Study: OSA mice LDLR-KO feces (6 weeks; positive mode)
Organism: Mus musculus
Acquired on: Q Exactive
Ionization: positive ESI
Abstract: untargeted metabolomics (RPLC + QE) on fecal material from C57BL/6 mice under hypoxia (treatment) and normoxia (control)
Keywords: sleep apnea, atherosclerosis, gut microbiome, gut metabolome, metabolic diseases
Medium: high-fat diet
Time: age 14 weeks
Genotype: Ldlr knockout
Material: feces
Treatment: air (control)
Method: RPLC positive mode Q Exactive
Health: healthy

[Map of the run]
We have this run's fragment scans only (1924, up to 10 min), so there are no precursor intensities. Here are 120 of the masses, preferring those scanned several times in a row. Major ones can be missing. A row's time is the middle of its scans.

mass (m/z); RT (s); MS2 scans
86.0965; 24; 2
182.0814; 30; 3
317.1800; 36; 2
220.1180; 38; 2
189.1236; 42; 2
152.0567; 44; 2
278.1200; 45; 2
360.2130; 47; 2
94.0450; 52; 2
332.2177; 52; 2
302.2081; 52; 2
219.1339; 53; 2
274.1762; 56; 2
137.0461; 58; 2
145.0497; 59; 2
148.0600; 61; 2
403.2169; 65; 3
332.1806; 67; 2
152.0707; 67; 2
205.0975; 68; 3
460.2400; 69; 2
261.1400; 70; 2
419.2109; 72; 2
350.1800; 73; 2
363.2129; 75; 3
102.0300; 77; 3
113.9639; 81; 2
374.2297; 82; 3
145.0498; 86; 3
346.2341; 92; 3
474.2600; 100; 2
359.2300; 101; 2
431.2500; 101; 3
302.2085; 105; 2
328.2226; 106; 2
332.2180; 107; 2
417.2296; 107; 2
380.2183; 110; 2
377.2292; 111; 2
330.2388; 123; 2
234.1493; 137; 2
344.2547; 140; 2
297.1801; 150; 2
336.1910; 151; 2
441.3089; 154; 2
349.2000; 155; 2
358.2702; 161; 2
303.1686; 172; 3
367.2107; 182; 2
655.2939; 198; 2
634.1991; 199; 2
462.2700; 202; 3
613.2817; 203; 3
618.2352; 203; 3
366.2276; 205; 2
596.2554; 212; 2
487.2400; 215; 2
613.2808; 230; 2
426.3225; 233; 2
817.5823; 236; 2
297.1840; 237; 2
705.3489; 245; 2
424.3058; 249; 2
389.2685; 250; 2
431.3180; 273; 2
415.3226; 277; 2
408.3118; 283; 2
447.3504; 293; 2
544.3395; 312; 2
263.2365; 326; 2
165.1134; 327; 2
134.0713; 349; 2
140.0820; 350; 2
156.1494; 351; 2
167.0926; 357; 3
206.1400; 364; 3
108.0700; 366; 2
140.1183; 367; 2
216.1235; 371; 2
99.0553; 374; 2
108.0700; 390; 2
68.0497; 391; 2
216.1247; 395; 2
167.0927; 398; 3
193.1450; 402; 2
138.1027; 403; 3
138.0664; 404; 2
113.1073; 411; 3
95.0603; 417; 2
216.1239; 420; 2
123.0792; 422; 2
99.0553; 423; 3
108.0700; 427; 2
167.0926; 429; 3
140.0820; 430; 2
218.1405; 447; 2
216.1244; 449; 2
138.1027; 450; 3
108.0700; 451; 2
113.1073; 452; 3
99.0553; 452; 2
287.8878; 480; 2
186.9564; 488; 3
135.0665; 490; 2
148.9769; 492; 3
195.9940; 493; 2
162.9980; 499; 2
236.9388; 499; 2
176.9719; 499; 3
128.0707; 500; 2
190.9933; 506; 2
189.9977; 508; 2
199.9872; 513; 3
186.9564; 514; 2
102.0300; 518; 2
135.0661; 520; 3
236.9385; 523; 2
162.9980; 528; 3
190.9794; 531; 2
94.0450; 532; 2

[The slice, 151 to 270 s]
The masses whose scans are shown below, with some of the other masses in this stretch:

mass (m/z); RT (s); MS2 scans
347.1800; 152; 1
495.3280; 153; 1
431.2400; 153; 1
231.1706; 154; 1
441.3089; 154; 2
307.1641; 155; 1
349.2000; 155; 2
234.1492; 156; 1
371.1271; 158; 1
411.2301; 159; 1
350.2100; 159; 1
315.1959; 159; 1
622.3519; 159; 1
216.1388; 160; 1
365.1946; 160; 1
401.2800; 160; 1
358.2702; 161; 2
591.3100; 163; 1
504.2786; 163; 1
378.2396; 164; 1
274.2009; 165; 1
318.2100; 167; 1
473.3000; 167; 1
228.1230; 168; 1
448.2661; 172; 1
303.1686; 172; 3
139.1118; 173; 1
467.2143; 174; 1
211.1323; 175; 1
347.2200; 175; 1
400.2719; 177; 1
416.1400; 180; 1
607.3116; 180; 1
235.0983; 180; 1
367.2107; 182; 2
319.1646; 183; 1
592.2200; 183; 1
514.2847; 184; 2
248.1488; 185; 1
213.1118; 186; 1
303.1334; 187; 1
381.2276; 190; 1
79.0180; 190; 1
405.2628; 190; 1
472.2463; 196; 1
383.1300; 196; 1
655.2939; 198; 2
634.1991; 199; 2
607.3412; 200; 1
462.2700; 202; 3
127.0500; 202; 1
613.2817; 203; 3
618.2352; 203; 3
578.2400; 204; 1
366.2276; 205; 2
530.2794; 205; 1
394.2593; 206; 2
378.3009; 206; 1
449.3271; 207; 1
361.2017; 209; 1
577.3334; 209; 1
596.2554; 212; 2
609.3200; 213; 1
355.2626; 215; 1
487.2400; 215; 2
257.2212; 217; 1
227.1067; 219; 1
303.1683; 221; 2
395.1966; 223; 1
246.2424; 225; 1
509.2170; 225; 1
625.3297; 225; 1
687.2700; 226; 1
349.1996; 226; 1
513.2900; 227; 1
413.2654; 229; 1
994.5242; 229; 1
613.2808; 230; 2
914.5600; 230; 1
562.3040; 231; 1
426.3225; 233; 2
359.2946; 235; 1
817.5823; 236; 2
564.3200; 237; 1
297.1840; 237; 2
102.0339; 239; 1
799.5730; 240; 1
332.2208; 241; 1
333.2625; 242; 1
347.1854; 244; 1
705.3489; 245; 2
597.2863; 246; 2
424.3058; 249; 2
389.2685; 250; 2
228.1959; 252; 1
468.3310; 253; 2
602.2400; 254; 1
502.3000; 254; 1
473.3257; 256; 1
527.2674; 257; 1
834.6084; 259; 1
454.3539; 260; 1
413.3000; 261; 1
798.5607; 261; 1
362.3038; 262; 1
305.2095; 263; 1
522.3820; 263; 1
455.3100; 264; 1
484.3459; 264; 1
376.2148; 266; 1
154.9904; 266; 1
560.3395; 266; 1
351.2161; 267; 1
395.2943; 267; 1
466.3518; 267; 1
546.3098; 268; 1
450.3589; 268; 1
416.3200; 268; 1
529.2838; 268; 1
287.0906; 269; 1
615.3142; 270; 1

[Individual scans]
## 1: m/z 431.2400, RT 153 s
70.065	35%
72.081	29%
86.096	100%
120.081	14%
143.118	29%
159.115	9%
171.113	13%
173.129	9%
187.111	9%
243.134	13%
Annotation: Fragments with one fitting formula: 120.081 C8H10N+, 86.096 C5H12N+, 72.081 C4H10N+, 70.065 C4H8N+.

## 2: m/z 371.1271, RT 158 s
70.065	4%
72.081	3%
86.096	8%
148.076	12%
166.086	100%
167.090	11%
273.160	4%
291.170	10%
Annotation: Fragments with one fitting formula: 86.096 C5H12N+. Candidate ion formulas, none certain: C16H23N2O6S+, score 0.33.

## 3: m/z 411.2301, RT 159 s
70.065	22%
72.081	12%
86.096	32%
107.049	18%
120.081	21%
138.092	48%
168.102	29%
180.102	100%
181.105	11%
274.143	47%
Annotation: Ion C24H31N2O4+, likely [M+H]+ of C24H30N2O4; structure open. This scan alone may not settle the call. Estimated probability 0.72.
Peak assignments: 274.143 C16H20NO3+; 180.102 C10H14NO2+; 168.102 C9H14NO2+; 138.092 C8H12NO+; 120.081 C8H10N+; 107.049 C7H7O+; 86.096 C5H12N+; 72.081 C4H10N+; 70.065 C4H8N+

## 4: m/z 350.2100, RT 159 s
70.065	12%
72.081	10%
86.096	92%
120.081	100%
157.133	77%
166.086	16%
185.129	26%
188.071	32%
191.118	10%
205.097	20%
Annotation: [M+H]+ of C18H27N3O4; a weak lead is Ala-Leu-Phe, CC(C)CC(NC(=O)C(C)N)C(=O)NC(Cc1ccccc1)C(=O)O or something close to it. Estimated probability 0.53. Class: Polypeptides.
Peak assignments: 205.097 C11H13N2O2+; 191.118 C11H15N2O+; 188.071 C11H10NO2+; 185.129 C9H17N2O2+; 166.086 C9H12NO2+; 157.133 C8H17N2O+; 120.081 C8H10N+; 86.096 C5H12N+; 72.081 C4H10N+; 70.065 C4H8N+
Ranked candidates for C18H27N3O4 [M+H]+: Ala-Leu-Phe, CC(C)CC(NC(=O)C(C)N)C(=O)NC(Cc1ccccc1)C(=O)O 0.40; Ala-Ile-Phe, CCC(C)C(NC(=O)C(C)N)C(=O)NC(Cc1ccccc1)C(=O)O 0.04; Ala-Phe-Leu, CC(C)CC(NC(=O)C(Cc1ccccc1)NC(=O)C(C)N)C(=O)O 0.03; none of these 0.53

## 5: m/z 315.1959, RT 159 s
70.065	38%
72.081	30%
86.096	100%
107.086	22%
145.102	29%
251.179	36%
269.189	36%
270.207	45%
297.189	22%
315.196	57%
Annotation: Precursor loses CH2O2 + H2O to 251.179. Fragments with one fitting formula: 145.102 C11H13+, 107.086 C8H11+, 86.096 C5H12N+, 72.081 C4H10N+, 70.065 C4H8N+.

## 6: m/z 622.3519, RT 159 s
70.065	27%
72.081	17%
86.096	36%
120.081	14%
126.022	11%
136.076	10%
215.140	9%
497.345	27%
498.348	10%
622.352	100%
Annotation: Fragments with one fitting formula: 120.081 C8H10N+, 86.096 C5H12N+, 72.081 C4H10N+, 70.065 C4H8N+.

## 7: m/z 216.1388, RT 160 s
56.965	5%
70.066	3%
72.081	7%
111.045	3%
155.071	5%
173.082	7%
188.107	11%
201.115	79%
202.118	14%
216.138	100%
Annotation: Ion C14H18NO+, likely [M+H]+ of C14H17NO; structure open. Estimated probability 0.89.
Peak assignments: 216.138 precursor; 201.115 C13H15NO+•; 188.107 C12H14NO+ (loss of C2H4); 72.081 C4H10N+
Ranked candidates for C14H17NO [M+H]+: 6-methoxy-4a-methyl-1,2,3,4-tetrahydrocarbazole, COc1ccc2c(c1)C1(C)CCCCC1=N2 0.06; 7-methoxy-9-methyl-1,2,3,4-tetrahydrocarbazole, COc1ccc2c3c(n(C)c2c1)CCCC3 0.05; 8-methoxy-5-methyl-2,3,4,9-tetrahydro-1H-carbazole, COc1ccc(C)c2c3c([nH]c12)CCCC3 0.05; COc1cc2c3c(c1)c(C)c(C)n3CCC2 0.04; 8-methoxy-9-methyl-1,2,3,4-tetrahydrocarbazole, COc1cccc2c3c(n(C)c12)CCCC3 0.04; none of these 0.76

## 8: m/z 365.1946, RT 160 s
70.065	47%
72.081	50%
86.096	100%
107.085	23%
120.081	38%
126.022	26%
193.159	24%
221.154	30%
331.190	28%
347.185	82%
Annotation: Precursor loses H2O to 347.185. Fragments with one fitting formula: 120.081 C8H10N+, 107.085 C8H11+, 86.096 C5H12N+, 72.081 C4H10N+, 70.065 C4H8N+.

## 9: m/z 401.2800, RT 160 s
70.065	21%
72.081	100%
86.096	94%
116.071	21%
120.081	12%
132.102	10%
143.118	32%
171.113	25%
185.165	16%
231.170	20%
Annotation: Fragments with one fitting formula: 120.081 C8H10N+, 116.071 C5H10NO2+, 86.096 C5H12N+, 72.081 C4H10N+, 70.065 C4H8N+. Candidate ion formulas, none certain: C24H37N2O3+, score 0.43.

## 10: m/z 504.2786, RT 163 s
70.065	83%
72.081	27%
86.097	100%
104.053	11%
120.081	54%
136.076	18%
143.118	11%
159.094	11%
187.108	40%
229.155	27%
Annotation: Fragments with one fitting formula: 120.081 C8H10N+, 86.097 C5H12N+, 72.081 C4H10N+, 70.065 C4H8N+.

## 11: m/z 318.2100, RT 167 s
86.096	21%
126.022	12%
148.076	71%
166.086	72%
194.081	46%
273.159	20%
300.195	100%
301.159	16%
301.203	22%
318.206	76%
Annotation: Fragments with one fitting formula: 86.096 C5H12N+.

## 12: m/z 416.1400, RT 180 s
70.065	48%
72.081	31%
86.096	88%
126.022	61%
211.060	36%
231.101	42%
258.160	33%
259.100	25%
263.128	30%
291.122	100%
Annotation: Ion C18H26NO8S+, likely [M+H]+ of C18H25NO8S; structure open. Estimated probability 0.76.
Peak assignments: 291.122 C16H19O5+; 263.128 C15H19O4+; 259.100 C12H19O4S+; 258.160 C17H22O2+•; 231.101 C14H15O3+; 211.060 C10H11O5+; 126.022 C2H8NO3S+; 86.096 C5H12N+; 72.081 C4H10N+; 70.065 C4H8N+
Ranked candidates for C18H25NO8S [M+H]+: COC1=C(OC)C(=O)C(CC=C(C)CCC(=O)NCCS(=O)(=O)O)=C(C)C1=O (in silico) 0.21; none of these 0.79

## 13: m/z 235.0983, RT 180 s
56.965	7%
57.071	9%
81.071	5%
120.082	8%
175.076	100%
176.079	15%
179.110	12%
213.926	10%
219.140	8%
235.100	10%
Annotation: Ion C13H15O4+, likely [M+H]+ of C13H14O4; structure open. Estimated probability 0.78.
Peak assignments: 175.076 C11H11O2+ (loss of C2H4O2); 81.071 C6H9+; 57.071 C4H9+

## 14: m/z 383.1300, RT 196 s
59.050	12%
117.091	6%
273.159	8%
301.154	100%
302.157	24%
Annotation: Fragments with one fitting formula: 59.050 C3H7O+. Candidate ion formulas, none certain: C17H24ClN4O2S+, score 0.09.

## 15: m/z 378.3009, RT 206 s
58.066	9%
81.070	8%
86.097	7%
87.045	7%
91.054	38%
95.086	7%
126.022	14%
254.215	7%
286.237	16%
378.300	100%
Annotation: Composition C23H40NO3+; not identified further. This scan alone may not settle the call. Estimated probability 0.96.
Peak assignments: 378.300 precursor; 286.237 C16H32NO3+ (loss of C7H8); 95.086 C7H11+; 91.054 C7H7+; 87.045 C4H7O2+; 86.097 C5H12N+; 81.070 C6H9+; 58.066 C3H8N+

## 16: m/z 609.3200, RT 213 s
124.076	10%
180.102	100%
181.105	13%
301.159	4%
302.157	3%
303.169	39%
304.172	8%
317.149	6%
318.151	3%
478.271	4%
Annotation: Ion C33H43N4O7+, likely [M+H]+ of C33H42N4O7; structure open. The selected precursor is its M+2 isotope peak. Estimated probability 0.76.

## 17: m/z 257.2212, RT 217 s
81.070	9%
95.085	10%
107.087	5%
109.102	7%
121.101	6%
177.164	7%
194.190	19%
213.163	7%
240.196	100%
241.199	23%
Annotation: Ion C14H29N2O2+, likely [M+H]+ of C14H28N2O2; structure open. Estimated probability 0.77. Class: Fatty Acyls.
Peak assignments: 240.196 C14H26NO2+ (loss of NH3); 194.190 C13H24N+ (loss of CH5NO2); 177.164 C13H21+; 121.101 C9H13+; 95.085 C7H11+; 81.070 C6H9+
Ranked candidates: tetradecanediamide, NC(=O)CCCCCCCCCCCCC(N)=O as [M+H]+ 0.44; 13-cyanotridecanoic acid, N#CCCCCCCCCCCCCC(=O)O as [M+NH4]+ 0.07; none of these 0.49

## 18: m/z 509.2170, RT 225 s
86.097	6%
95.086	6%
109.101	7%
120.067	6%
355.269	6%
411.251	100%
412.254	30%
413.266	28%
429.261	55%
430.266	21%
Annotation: Ion C24H38NaO8S+, likely [M+Na]+ of C24H38O8S; structure open. Estimated probability 0.88. Class: Steroids and steroid derivatives. This scan alone may not settle the call.
Peak assignments: 429.261 C24H38NaO5+ (loss of SO3); 413.266 C24H38NaO4+ (loss of O4S); 411.251 C24H36NaO4+ (loss of H2O4S); 109.101 C8H13+; 95.086 C7H11+

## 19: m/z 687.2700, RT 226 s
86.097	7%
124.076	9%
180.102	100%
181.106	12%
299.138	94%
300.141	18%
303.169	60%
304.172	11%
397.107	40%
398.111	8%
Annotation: Fragments with one fitting formula: 124.076 C7H10NO+, 86.097 C5H12N+.

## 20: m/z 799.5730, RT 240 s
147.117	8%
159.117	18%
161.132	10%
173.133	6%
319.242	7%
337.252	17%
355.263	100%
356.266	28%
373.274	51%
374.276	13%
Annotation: Composition C48H79O9+; not identified further. Another ion of the same compound would help confirm this. Estimated probability 0.93.
Peak assignments: 373.274 C24H37O3+; 355.263 C24H35O2+; 337.252 C24H33O+; 319.242 C24H31+; 173.133 C13H17+; 161.132 C12H17+; 159.117 C12H15+; 147.117 C11H15+

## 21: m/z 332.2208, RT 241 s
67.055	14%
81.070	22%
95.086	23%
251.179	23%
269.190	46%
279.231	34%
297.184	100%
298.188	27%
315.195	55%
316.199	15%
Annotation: Ion C20H30NO3+, likely [M+NH4]+ of C20H26O3; structure open. Estimated probability 0.86.
Peak assignments: 315.195 C20H27O3+ (loss of NH3); 297.184 C20H25O2+ (loss of H2O + NH3); 269.190 C19H25O+ (loss of CH5NO2); 251.179 C19H23+; 95.086 C7H11+; 81.070 C6H9+; 67.055 C5H7+

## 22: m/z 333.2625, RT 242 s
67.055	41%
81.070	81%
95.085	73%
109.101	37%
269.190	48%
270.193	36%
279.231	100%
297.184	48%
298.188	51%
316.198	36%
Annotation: Ion C18H37O5+, likely [M+H]+ of C18H36O5; structure open. Estimated probability 0.97. Class: Fatty Acyls.
Peak assignments: 279.231 C18H31O2+ (loss of 3 H2O); 109.101 C8H13+; 95.085 C7H11+; 81.070 C6H9+; 67.055 C5H7+

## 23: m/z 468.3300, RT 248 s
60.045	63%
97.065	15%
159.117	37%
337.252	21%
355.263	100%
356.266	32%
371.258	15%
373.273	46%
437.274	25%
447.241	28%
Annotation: Composition C26H46NO6+; not identified further. Estimated probability 0.91. Class: Steroids and steroid derivatives.
Peak assignments: 373.273 C24H37O3+; 371.258 C24H35O3+; 355.263 C24H35O2+; 337.252 C24H33O+; 159.117 C12H15+; 97.065 C6H9O+

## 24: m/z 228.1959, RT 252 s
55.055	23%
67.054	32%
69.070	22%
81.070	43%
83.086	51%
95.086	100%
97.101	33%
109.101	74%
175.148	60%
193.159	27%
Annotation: Composition C13H26NO2+; not identified further. Estimated probability 1.00. Class: Fatty Acyls.
Peak assignments: 193.159 C13H21O+ (loss of H2O + NH3); 175.148 C13H19+ (loss of 2 H2O + NH3); 109.101 C8H13+; 97.101 C7H13+; 95.086 C7H11+; 83.086 C6H11+; 81.070 C6H9+; 69.070 C5H9+; 67.054 C5H7+; 55.055 C4H7+

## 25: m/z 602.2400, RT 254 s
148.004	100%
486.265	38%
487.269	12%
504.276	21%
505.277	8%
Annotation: [M+Na]+ of C26H45NO9S2: taurodeoxycholic acid 3-sulfate, CC(CCC(=O)NCCS(=O)(=O)O)C1CCC2C3CCC4CC(OS(=O)(=O)O)CCC4(C)C3CC(O)C12C, or an isomer much like it. Estimated probability 0.97. Class: Steroids and steroid derivatives.
Peak assignments: 504.276 C26H43NNaO5S+ (loss of H2O4S)
Ranked candidates for C26H45NO9S2 [M+Na]+: taurodeoxycholic acid 3-sulfate, CC(CCC(=O)NCCS(=O)(=O)O)C1CCC2C3CCC4CC(OS(=O)(=O)O)CCC4(C)C3CC(O)C12C 0.35; Taurochenodeoxycholic acid 3-sulfate, CC(CCC(=O)NCCS(=O)(=O)O)C1CCC2C3C(O)CC4CC(OS(=O)(=O)O)CCC4(C)C3CCC12C 0.08; Taurochenodeoxycholic acid 7-sulfate, CC(CCC(=O)NCCS(=O)(=O)O)C1CCC2C3C(OS(=O)(=O)O)CC4CC(O)CCC4(C)C3CCC12C 0.05; none of these 0.52

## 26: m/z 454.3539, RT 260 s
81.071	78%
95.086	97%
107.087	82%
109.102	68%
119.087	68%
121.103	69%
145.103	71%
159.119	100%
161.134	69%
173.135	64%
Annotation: Composition C26H48NO5+; not identified further. This scan alone may not settle the call.

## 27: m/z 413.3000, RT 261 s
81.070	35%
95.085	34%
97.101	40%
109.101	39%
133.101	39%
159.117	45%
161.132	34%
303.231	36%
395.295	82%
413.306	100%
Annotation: Fragments with one fitting formula: 161.132 C12H17+, 159.117 C12H15+, 133.101 C10H13+, 109.101 C8H13+, 97.101 C7H13+, 95.085 C7H11+, 81.070 C6H9+. Candidate ion formulas, none certain: C25H42NaO3+, score 0.16.

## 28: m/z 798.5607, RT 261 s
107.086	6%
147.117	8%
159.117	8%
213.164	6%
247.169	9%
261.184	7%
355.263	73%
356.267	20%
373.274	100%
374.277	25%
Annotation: Fragments with one fitting formula: 159.117 C12H15+, 147.117 C11H15+, 107.086 C8H11+.

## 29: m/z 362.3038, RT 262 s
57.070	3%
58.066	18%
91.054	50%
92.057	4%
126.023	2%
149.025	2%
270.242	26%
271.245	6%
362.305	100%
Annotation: [M]+ of C23H40NO2; probably C[N+](C)(CCCCCCCCCCCCCC(=O)O)Cc1ccccc1 or a near isomer. Estimated probability 0.77. Class: Benzene and substituted derivatives.
Peak assignments: 362.305 precursor; 270.242 C16H32NO2+ (loss of C7H8); 91.054 C7H7+; 58.066 C3H8N+; 57.070 C4H9+

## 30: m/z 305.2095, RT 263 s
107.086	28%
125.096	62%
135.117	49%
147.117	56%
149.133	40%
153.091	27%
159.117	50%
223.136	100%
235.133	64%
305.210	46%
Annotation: Composition C19H29O3+; not identified further. Estimated probability 1.00.
Peak assignments: 305.210 precursor; 235.133 C14H19O3+ (loss of C5H10); 159.117 C12H15+; 153.091 C9H13O2+; 149.133 C11H17+; 147.117 C11H15+; 135.117 C10H15+; 125.096 C8H13O+; 107.086 C8H11+

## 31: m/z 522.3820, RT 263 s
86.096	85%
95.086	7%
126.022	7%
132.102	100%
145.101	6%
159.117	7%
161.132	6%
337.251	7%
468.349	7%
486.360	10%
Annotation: Ion C30H52NO6+, likely [M+H]+ of C30H51NO6; structure open. Estimated probability 0.96. Class: Steroids and steroid derivatives.
Peak assignments: 486.360 C30H48NO4+ (loss of 2 H2O); 468.349 C30H46NO3+ (loss of 3 H2O); 161.132 C12H17+; 159.117 C12H15+; 145.101 C11H13+; 132.102 C6H14NO2+; 95.086 C7H11+; 86.096 C5H12N+
Ranked candidates for C30H51NO6 [M+H]+: CC(C)CC(NC(=O)CCC(C)C1CCC2C3C(O)C(O)C4CC(O)CCC4(C)C3CCC12C)C(=O)O (in silico) 0.20; Ile/Leu-gMCA, CCC(C)C(NC(=O)CCC(C)C1CCC2C3C(O)C(O)C4CC(O)CCC4(C)C3CCC12C)C(=O)O (in silico) 0.03; none of these 0.77

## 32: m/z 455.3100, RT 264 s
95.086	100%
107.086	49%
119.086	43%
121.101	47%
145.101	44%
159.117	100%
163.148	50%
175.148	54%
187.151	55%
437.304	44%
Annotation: Fragments with one fitting formula: 163.148 C12H19+, 159.117 C12H15+, 145.101 C11H13+, 121.101 C9H13+, 119.086 C9H11+, 107.086 C8H11+, 95.086 C7H11+.

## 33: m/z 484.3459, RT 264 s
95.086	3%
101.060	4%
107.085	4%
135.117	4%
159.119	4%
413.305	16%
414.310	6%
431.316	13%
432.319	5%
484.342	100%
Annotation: Fragments with one fitting formula: 135.117 C10H15+, 107.085 C8H11+, 95.086 C7H11+.

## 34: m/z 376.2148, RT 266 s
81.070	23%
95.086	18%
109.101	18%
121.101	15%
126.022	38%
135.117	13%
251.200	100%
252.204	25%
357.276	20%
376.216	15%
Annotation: Tentatively the lipid FA 16:2;O amide of taurine (C18H33NO5S, [M+H]+). Estimated probability 0.62.
Peak assignments: 376.216 precursor; 251.200 C16H27O2+; 135.117 C10H15+; 126.022 C2H8NO3S+; 121.101 C9H13+; 109.101 C8H13+; 95.086 C7H11+; 81.070 C6H9+

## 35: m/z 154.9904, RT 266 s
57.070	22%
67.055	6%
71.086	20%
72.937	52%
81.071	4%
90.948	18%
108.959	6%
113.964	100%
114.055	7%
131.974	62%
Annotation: Reads as inorganic or metal-containing ion. Estimated probability 0.80.

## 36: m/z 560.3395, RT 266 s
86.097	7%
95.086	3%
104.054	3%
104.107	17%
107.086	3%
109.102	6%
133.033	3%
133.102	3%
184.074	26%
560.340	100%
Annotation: Elutes with scan 31, and together they fit one molecule, C30H51NO6, as [M+H]+ there and [M+K]+ here. Without that clue: Fragments with one fitting formula: 107.086 C8H11+, 104.107 C5H14NO+, 95.086 C7H11+, 86.097 C5H12N+.

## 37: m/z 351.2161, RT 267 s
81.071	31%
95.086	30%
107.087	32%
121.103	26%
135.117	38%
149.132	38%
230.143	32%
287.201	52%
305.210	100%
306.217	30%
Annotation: Composition C20H31O5+; not identified further. This scan alone may not settle the call.

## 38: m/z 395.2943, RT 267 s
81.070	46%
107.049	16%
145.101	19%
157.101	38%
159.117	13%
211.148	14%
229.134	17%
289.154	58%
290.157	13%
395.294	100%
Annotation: Composition C27H39O2+; not identified further. Estimated probability 0.97.
Peak assignments: 395.294 precursor; 211.148 C16H19+; 159.117 C12H15+; 157.101 C12H13+; 145.101 C11H13+; 107.049 C7H7O+; 81.070 C6H9+
Ranked candidates for C27H40O3 [M+H-H2O]+: Calcipotriol, C=C1C(=CC=C2CCCC3(C)C2CCC3C(C)C=CC(O)C2CC2)CC(O)CC1O 0.14; none of these 0.86

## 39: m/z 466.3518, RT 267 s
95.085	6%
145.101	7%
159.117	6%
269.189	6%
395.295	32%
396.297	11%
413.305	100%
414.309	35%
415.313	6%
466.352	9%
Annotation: Ion C27H48NO5+, likely [M+NH4]+ of C27H44O5; structure open. Estimated probability 0.89. Class: Steroids and steroid derivatives.
Peak assignments: 466.352 precursor; 413.305 C27H41O3+ (loss of 2 H2O + NH3); 395.295 C27H39O2+; 159.117 C12H15+; 145.101 C11H13+; 95.085 C7H11+
Ranked candidates for C27H44O5 [M+NH4]+: 7beta,12alpha-Dihydroxy-3-oxo-5beta-cholestan-26-oic acid, CC(CCCC(C)C1CCC2C3C(O)CC4CC(=O)CCC4(C)C3CC(O)C12C)C(=O)O 0.13; none of these 0.87

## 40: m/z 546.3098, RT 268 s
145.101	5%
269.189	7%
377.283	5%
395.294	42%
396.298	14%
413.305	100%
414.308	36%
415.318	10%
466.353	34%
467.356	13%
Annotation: Tentative composition C27H48NO8S+. This scan alone may not settle the call.

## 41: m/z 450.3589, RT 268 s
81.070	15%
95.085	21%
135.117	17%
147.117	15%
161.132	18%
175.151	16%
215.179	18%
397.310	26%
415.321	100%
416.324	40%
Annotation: Ion C27H48NO4+, likely [M+NH4]+ of C27H44O4; structure open. Estimated probability 0.80. Class: Steroids and steroid derivatives.
Peak assignments: 415.321 C27H43O3+ (loss of H2O + NH3); 397.310 C27H41O2+ (loss of 2 H2O + NH3); 215.179 C16H23+; 161.132 C12H17+; 147.117 C11H15+; 135.117 C10H15+; 95.085 C7H11+; 81.070 C6H9+

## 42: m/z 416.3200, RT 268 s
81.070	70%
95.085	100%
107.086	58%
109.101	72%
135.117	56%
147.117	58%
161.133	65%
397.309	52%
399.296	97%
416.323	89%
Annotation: Fragments with one fitting formula: 161.133 C12H17+, 147.117 C11H15+, 135.117 C10H15+, 109.101 C8H13+, 107.086 C8H11+, 95.085 C7H11+, 81.070 C6H9+.

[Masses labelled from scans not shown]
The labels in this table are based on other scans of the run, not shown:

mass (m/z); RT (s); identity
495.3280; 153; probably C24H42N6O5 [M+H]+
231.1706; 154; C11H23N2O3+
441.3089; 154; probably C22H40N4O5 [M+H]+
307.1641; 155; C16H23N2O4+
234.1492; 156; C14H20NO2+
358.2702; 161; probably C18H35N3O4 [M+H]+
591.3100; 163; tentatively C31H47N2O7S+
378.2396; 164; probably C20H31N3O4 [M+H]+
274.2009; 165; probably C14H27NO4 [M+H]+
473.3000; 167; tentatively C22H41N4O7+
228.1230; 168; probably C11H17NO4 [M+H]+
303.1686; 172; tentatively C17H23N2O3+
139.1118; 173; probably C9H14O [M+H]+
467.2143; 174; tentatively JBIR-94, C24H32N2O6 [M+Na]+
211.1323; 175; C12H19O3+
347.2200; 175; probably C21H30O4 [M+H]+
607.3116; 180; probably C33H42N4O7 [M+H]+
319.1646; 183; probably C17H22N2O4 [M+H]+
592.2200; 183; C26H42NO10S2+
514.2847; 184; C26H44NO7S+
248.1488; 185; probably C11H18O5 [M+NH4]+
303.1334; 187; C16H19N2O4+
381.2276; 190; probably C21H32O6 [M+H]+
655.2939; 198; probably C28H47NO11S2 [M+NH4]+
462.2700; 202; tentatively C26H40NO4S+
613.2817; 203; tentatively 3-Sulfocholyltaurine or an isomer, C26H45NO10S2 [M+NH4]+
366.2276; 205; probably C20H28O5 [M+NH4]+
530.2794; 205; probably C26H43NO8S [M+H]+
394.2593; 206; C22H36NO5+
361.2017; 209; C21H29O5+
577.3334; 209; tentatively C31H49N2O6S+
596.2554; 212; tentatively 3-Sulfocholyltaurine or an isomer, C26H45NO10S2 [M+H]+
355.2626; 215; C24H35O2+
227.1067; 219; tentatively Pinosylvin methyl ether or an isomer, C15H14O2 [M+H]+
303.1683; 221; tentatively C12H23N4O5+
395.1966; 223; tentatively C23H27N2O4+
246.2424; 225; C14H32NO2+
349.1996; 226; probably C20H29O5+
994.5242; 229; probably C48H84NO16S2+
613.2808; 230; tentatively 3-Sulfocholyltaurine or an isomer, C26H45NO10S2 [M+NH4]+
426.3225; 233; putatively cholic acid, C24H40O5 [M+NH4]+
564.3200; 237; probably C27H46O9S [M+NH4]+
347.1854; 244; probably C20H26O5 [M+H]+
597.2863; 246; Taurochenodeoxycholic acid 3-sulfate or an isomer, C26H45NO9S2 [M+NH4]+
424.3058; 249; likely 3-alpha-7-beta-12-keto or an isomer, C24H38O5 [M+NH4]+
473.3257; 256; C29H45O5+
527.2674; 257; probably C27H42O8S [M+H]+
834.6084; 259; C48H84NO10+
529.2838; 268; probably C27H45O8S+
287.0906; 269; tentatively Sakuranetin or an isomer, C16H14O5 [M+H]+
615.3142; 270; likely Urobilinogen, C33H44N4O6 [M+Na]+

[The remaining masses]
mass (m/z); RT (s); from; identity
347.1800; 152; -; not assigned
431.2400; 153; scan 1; not assigned
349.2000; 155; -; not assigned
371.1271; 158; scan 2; not assigned
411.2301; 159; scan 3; probably C24H30N2O4 [M+H]+
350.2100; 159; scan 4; tentatively Ala-Leu-Phe or an isomer, C18H27N3O4 [M+H]+
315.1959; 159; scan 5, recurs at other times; not assigned (perhaps background, or a peak's tail)
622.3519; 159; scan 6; not assigned
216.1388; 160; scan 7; probably C14H17NO [M+H]+
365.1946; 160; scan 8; not assigned
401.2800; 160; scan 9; not assigned
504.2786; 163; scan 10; not assigned
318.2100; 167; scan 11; not assigned
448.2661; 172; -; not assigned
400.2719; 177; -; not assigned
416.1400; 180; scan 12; probably C18H25NO8S [M+H]+
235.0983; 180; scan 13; probably C13H14O4 [M+H]+
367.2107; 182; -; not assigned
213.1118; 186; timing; probably [M+H-H2O]+ of the molecule that gives 248.1488 (C11H18O5)
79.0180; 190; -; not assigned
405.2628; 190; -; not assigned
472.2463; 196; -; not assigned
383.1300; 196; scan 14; not assigned
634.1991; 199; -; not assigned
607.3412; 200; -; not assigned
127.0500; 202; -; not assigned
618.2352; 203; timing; probably [M+Na]+ of the molecule that gives 613.2817 (tentatively 3-Sulfocholyltaurine or an isomer)
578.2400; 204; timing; probably [M+H-H2O]+ of the molecule that gives 613.2817 (tentatively 3-Sulfocholyltaurine or an isomer)
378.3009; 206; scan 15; probably C23H40NO3+
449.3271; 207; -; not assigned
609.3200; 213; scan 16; perhaps an isotope peak of C33H43N4O7+
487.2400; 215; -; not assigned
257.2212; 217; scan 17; probably C14H28N2O2 [M+H]+
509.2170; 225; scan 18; probably C24H38O8S [M+Na]+
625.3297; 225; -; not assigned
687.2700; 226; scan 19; not assigned
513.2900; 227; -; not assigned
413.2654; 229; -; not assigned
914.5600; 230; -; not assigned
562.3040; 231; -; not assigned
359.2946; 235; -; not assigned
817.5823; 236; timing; probably [2M+H]+ of the molecule that gives 426.3225 (putatively cholic acid)
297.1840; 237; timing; probably [M+H-H2O]+ of the molecule that gives 332.2208 (C20H26O3)
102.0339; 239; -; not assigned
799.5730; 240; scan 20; probably C48H79O9+
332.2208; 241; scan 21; probably C20H26O3 [M+NH4]+
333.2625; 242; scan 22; probably C18H36O5 [M+H]+
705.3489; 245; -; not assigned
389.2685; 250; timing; probably [M+H-H2O]+ of the molecule that gives 424.3058 (likely 3-alpha-7-beta-12-keto or an isomer)
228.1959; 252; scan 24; C13H26NO2+
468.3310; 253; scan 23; C26H46NO6+
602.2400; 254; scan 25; taurodeoxycholic acid 3-sulfate or an isomer, C26H45NO9S2 [M+Na]+
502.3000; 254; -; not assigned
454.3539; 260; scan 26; probably C26H48NO5+
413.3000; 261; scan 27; not assigned
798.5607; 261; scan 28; not assigned
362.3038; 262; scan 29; likely C[N+](C)(CCCCCCCCCCCCCC(=O)O)Cc1ccccc1 or an isomer, C23H40NO2 [M]+
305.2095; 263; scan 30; C19H29O3+
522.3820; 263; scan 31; probably C30H51NO6 [M+H]+
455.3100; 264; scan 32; not assigned
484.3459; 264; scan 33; not assigned
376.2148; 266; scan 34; tentatively FA 16:2;O amide of taurine, C18H33NO5S [M+H]+
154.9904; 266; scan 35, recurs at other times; probably an inorganic or metal-containing ion (perhaps background, or a peak's tail)
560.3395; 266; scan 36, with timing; probably [M+K]+ of the molecule that gives 522.3820 (C30H51NO6)
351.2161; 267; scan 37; probably C20H31O5+
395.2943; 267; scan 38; C27H39O2+
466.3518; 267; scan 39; probably C27H44O5 [M+NH4]+
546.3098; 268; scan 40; tentatively C27H48NO8S+
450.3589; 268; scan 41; probably C27H44O4 [M+NH4]+
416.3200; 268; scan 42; not assigned

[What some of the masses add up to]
- At 185 s, 2 masses probably come from one molecule, C11H18O5: 248.1488 [M+NH4]+ and 213.1118 [M+H-H2O]+.
- At 203 s, 3 masses probably come from one molecule, tentatively 3-Sulfocholyltaurine or an isomer (C26H45NO10S2): 613.2817 [M+NH4]+, 618.2352 [M+Na]+ and 578.2400 [M+H-H2O]+.
- At 233 s, 2 masses probably come from one molecule, putatively cholic acid (C24H40O5): 426.3225 [M+NH4]+ and 817.5823 [2M+H]+.
- At 241 s, 2 masses probably come from one molecule, C20H26O3: 332.2208 [M+NH4]+ and 297.1840 [M+H-H2O]+.
- At 249 s, 2 masses probably come from one molecule, likely 3-alpha-7-beta-12-keto or an isomer (C24H38O5): 424.3058 [M+NH4]+ and 389.2685 [M+H-H2O]+.
- At 263 s, 2 masses probably come from one molecule, C30H51NO6: 522.3820 [M+H]+ and 560.3395 [M+K]+.